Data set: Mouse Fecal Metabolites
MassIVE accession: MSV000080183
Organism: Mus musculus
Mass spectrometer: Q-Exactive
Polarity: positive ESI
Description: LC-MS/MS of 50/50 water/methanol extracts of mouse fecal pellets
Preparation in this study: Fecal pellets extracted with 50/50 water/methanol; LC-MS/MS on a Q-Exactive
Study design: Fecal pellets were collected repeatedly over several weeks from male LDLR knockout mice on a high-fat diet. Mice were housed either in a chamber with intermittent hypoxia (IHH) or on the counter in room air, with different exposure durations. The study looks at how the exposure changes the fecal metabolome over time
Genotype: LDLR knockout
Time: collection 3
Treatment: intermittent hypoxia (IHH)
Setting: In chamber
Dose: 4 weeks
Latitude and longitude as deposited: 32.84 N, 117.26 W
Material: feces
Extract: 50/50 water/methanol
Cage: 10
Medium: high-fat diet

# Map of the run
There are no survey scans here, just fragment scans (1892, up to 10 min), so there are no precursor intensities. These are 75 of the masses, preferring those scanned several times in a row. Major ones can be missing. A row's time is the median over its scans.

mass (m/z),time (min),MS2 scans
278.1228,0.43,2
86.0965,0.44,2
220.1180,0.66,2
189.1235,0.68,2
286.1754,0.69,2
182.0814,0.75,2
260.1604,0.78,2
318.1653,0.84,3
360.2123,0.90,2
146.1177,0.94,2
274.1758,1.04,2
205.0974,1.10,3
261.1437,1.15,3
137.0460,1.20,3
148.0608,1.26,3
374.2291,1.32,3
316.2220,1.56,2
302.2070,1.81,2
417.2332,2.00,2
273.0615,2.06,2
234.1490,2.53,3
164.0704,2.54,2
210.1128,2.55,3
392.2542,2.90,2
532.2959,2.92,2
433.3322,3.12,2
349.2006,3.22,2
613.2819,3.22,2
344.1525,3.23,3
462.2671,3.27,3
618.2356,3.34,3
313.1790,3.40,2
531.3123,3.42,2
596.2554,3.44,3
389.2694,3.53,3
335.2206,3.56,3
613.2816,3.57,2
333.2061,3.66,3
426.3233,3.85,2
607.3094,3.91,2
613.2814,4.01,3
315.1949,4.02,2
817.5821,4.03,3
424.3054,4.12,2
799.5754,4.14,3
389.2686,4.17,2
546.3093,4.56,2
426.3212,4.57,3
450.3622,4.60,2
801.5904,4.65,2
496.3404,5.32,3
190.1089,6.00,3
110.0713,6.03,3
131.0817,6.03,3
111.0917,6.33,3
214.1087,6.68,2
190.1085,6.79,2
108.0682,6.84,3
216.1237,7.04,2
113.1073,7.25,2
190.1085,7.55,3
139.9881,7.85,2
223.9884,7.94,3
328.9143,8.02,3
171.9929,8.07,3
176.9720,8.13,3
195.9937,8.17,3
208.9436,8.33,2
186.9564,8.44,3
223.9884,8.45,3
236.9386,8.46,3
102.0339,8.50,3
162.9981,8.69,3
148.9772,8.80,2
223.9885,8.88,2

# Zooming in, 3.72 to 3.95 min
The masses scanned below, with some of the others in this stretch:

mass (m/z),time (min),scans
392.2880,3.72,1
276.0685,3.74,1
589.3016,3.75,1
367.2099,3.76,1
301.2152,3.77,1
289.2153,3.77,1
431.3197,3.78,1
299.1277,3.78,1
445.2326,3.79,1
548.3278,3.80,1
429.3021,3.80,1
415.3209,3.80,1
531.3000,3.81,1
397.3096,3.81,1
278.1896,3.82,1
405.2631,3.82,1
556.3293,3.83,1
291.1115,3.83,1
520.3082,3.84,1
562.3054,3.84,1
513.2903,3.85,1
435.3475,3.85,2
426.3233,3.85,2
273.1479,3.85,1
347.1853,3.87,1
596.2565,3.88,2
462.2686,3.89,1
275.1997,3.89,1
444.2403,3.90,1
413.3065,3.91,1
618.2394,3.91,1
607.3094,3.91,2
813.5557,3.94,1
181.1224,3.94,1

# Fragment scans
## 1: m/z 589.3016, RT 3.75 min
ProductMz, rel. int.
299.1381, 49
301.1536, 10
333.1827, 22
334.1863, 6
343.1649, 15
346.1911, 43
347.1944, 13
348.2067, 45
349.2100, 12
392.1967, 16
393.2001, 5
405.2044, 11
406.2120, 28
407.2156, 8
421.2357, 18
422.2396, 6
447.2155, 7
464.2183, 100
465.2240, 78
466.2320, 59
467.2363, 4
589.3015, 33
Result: Likely formula C33H40N4O6 ([M+H]+, ion C33H41N4O6+). Confidence 0.86.
Annotated peaks: m/z 299.1381 C17H19N2O3+; m/z 301.1536 C17H21N2O3+; m/z 333.1827 C18H25N2O4+; m/z 343.1649 C19H23N2O4+; m/z 346.1911 C22H24N3O+; m/z 348.2067 C22H26N3O+; m/z 392.1967 C23H26N3O3+; m/z 406.2120 C24H28N3O3+; m/z 447.2155 C28H31O5+; m/z 464.2183 C26H30N3O5+; m/z 465.2240 C26H31N3O5+•; m/z 466.2320 C26H32N3O5+; m/z 589.3015 C33H41N4O6+ precursor
Ranked candidates for C33H40N4O6 [M+H]+: CC=C1C(=CC2=NC(=Cc3[nH]c(CC4NC(=O)C(CC)=C4C)c(C)c3CCC(=O)O)C(CCC(=O)O)=C2C)NC(=O)C1C (in silico) (0.13); something else (0.87)

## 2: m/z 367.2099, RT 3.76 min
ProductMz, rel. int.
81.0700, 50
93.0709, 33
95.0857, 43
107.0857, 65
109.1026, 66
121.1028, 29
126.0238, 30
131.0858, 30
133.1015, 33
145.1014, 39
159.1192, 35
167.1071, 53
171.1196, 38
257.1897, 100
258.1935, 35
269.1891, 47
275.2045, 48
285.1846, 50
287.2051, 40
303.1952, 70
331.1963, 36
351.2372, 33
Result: Likely formula C20H30O6 ([M+H]+, ion C20H31O6+).

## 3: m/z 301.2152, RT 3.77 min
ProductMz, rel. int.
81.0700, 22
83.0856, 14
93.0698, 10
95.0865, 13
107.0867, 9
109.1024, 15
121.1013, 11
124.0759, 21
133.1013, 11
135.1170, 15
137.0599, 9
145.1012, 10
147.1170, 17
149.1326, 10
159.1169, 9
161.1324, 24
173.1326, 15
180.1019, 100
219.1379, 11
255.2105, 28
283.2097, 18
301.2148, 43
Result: The ion is C20H29O2+. Confidence 0.99.
Annotated peaks: m/z 81.0700 C6H9+; m/z 83.0856 C6H11+; m/z 93.0698 C7H9+; m/z 95.0865 C7H11+; m/z 121.1013 C9H13+; m/z 133.1013 C10H13+; m/z 135.1170 C10H15+; m/z 137.0599 C8H9O2+; m/z 145.1012 C11H13+; m/z 147.1170 C11H15+; m/z 149.1326 C11H17+; m/z 159.1169 C12H15+; m/z 161.1324 C12H17+; m/z 173.1326 C13H17+; m/z 219.1379 C14H19O2+ (C6H10 lost); m/z 255.2105 C19H27+ (CH2O2 lost); m/z 301.2148 C20H29O2+ precursor

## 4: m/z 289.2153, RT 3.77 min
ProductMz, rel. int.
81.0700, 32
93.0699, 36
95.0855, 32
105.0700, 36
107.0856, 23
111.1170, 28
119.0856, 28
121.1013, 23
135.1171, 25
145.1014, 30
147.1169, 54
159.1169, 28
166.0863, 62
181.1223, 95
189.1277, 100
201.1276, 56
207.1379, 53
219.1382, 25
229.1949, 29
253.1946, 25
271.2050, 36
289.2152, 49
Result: The ion is C19H29O2+. This scan alone may not settle the call. Confidence 0.95.
Annotated peaks: m/z 81.0700 C6H9+; m/z 93.0699 C7H9+; m/z 95.0855 C7H11+; m/z 105.0700 C8H9+; m/z 107.0856 C8H11+; m/z 111.1170 C8H15+; m/z 119.0856 C9H11+; m/z 121.1013 C9H13+; m/z 135.1171 C10H15+; m/z 145.1014 C11H13+; m/z 147.1169 C11H15+; m/z 159.1169 C12H15+; m/z 181.1223 C11H17O2+; m/z 189.1277 C13H17O+; m/z 201.1276 C14H17O+ (C5H12O lost); m/z 207.1379 C13H19O2+ (C6H10 lost); m/z 219.1382 C14H19O2+ (C5H10 lost); m/z 229.1949 C17H25+ (C2H4O2 lost); m/z 253.1946 C19H25+ (2 H2O lost); m/z 271.2050 C19H27O+ (H2O lost); m/z 289.2152 C19H29O2+ precursor

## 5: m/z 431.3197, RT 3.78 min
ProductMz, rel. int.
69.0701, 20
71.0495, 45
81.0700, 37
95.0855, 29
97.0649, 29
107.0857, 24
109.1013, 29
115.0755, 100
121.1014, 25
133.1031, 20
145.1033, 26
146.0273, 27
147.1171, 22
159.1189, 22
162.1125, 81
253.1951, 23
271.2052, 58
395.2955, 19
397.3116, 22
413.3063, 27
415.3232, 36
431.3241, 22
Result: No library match. No formula scored well. By mass alone: 147.1171 C11H15+, 121.1014 C9H13+, 109.1013 C8H13+, 107.0857 C8H11+, 95.0855 C7H11+, 81.0700 C6H9+, 69.0701 C5H9+.

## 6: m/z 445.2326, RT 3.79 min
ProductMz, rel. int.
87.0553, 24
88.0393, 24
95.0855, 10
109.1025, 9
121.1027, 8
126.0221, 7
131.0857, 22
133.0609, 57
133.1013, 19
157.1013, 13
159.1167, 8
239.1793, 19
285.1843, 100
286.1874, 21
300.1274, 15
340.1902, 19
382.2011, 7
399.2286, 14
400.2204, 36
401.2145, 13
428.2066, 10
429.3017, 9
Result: Likely formula C24H32N2O6 ([M+H]+, ion C24H33N2O6+). Confidence 0.74.
Annotated peaks: m/z 87.0553 C3H7N2O+; m/z 88.0393 C3H6NO2+; m/z 95.0855 C7H11+; m/z 131.0857 C10H11+; m/z 133.0609 C4H9N2O3+; m/z 133.1013 C10H13+; m/z 157.1013 C12H13+; m/z 159.1167 C12H15+; m/z 239.1793 C18H23+; m/z 285.1843 C19H25O2+; m/z 340.1902 C21H26NO3+; m/z 382.2011 C23H28NO4+ (CH5NO2 lost); m/z 399.2286 C23H31N2O4+ (CH2O2 lost); m/z 428.2066 C24H30NO6+ (NH3 lost)

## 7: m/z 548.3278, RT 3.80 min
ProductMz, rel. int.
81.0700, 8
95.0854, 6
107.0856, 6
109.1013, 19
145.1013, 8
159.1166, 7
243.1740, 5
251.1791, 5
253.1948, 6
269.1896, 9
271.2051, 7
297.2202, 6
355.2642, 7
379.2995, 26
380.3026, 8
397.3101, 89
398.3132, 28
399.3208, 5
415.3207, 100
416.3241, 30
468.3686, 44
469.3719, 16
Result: Best ion formula, uncertain: C27H50NO8S+.

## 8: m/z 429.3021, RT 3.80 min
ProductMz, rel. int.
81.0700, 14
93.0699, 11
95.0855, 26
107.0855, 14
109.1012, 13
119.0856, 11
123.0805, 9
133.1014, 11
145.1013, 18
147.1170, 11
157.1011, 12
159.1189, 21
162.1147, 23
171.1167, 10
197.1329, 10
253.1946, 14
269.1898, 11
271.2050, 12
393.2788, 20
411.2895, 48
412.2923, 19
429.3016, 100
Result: The ion is C27H41O4+. This scan alone may not settle the call. Confidence 0.93.
Annotated peaks: m/z 81.0700 C6H9+; m/z 93.0699 C7H9+; m/z 95.0855 C7H11+; m/z 107.0855 C8H11+; m/z 109.1012 C8H13+; m/z 119.0856 C9H11+; m/z 123.0805 C8H11O+; m/z 133.1014 C10H13+; m/z 145.1013 C11H13+; m/z 147.1170 C11H15+; m/z 157.1011 C12H13+; m/z 171.1167 C13H15+; m/z 197.1329 C15H17+; m/z 253.1946 C19H25+; m/z 269.1898 C19H25O+; m/z 271.2050 C19H27O+; m/z 393.2788 C27H37O2+ (2 H2O lost); m/z 411.2895 C27H39O3+ (H2O lost); m/z 429.3016 C27H41O4+ precursor

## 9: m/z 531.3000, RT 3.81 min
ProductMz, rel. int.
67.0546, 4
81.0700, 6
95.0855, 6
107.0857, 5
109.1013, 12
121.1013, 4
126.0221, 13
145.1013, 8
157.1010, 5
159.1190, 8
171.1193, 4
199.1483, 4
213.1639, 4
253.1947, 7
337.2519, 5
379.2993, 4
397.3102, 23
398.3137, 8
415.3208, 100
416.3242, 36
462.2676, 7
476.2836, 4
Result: Best ion formula, uncertain: C27H47O8S+. Another ion of the same compound would help confirm this.

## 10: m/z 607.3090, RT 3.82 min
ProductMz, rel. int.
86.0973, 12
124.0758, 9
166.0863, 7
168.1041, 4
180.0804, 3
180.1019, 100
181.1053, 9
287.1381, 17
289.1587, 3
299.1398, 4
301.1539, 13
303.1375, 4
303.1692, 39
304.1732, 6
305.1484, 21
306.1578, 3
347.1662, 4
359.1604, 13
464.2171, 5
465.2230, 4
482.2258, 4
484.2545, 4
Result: Best ion formula, uncertain: C33H43N4O7+. Confidence 0.82. Class: Tetrapyrroles and derivatives.
Annotated peaks: m/z 86.0973 C5H12N+; m/z 124.0758 C7H10NO+; m/z 166.0863 C9H12NO2+; m/z 180.1019 C10H14NO2+; m/z 287.1381 C16H19N2O3+; m/z 299.1398 C17H19N2O3+; m/z 301.1539 C17H21N2O3+; m/z 303.1692 C17H23N2O3+; m/z 305.1484 C16H21N2O4+; m/z 359.1604 C19H23N2O5+; m/z 464.2171 C26H30N3O5+; m/z 482.2258 C26H32N3O6+

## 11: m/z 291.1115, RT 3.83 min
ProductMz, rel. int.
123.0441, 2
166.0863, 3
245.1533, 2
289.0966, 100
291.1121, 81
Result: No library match. Tentative formulas, best first: C18H15N2O2+, score 0.33.

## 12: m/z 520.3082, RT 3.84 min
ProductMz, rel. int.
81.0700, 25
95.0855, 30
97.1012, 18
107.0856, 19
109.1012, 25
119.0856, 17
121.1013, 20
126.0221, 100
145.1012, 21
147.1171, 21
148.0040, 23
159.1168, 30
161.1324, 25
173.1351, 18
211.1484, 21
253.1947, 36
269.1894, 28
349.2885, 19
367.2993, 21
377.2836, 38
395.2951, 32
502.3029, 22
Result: Best ion formula, uncertain: C25H46NO10+. The call may need more than this one scan. Confidence 0.66.
Annotated peaks: m/z 81.0700 C6H9+; m/z 95.0855 C7H11+; m/z 97.1012 C7H13+; m/z 107.0856 C8H11+; m/z 109.1012 C8H13+; m/z 119.0856 C9H11+; m/z 121.1013 C9H13+; m/z 145.1012 C11H13+; m/z 147.1171 C11H15+; m/z 159.1168 C12H15+; m/z 161.1324 C12H17+; m/z 211.1484 C16H19+; m/z 253.1947 C19H25+; m/z 269.1894 C19H25O+; m/z 502.3029 C25H44NO9+ (H2O lost)

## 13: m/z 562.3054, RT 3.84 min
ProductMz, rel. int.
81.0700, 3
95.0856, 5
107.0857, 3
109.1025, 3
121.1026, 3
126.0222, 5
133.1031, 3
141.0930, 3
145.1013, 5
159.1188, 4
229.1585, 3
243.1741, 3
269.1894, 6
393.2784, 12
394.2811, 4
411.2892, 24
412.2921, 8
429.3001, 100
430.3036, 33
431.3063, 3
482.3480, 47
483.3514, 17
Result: Best ion formula, uncertain: C27H48NO9S+. This scan alone may not settle the call.

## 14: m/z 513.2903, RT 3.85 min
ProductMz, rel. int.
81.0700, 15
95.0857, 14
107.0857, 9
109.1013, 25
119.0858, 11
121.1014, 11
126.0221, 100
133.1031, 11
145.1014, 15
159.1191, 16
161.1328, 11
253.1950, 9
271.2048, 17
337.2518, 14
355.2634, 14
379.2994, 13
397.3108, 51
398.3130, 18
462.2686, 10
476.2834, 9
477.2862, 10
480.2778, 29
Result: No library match. No formula scored well. By mass alone: 161.1328 C12H17+, 145.1014 C11H13+, 121.1014 C9H13+, 119.0858 C9H11+, 109.1013 C8H13+, 107.0857 C8H11+, 95.0857 C7H11+, 81.0700 C6H9+.

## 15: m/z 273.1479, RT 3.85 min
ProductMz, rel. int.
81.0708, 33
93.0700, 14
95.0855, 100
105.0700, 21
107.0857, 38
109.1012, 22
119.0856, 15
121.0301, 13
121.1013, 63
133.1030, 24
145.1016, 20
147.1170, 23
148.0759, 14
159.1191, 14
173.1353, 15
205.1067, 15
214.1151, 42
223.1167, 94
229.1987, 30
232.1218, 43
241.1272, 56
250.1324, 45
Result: Best ion formula, uncertain: C17H21O3+. This scan alone may not settle the call. Some main peaks are unassigned, so the spectrum may be mixed.

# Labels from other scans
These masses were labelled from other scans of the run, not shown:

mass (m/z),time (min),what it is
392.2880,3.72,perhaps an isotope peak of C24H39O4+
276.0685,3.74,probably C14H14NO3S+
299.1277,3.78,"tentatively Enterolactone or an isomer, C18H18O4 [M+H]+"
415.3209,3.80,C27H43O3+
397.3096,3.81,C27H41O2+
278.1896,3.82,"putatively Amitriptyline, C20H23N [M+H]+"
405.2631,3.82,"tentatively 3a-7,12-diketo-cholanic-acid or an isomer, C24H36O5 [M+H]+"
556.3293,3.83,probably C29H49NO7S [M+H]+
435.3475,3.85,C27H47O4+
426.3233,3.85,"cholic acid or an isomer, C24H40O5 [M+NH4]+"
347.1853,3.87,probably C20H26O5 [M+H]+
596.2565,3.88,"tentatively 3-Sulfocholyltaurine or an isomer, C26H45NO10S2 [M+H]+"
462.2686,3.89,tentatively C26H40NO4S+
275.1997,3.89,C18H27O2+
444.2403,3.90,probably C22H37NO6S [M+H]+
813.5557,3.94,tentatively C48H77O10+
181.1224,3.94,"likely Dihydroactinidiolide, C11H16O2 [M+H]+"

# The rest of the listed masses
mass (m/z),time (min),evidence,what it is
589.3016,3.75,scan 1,probably C33H40N4O6 [M+H]+
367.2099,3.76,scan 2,probably C20H30O6 [M+H]+
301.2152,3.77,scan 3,C20H29O2+
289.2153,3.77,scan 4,probably C19H29O2+
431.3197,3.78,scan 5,unknown
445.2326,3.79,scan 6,probably C24H32N2O6 [M+H]+
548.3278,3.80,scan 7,tentatively C27H50NO8S+
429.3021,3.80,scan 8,probably C27H41O4+
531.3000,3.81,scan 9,tentatively C27H47O8S+
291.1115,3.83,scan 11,unknown
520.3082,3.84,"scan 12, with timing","tentatively C25H46NO10+, though it may just be [M+H-2H2O]+ of the molecule that gives 556.3293 (C29H49NO7S)"
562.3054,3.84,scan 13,tentatively C27H48NO9S+
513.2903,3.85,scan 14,unknown
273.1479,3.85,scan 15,tentatively C17H21O3+ (the spectrum may be mixed)
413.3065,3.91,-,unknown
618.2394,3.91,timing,probably [M+Na]+ of the molecule that gives 596.2565 (tentatively 3-Sulfocholyltaurine or an isomer)
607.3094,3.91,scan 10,tentatively C33H43N4O7+

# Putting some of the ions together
- At 3.88 min, 2 masses probably come from one molecule, tentatively 3-Sulfocholyltaurine or an isomer (C26H45NO10S2): 596.2565 [M+H]+ and 618.2394 [M+Na]+.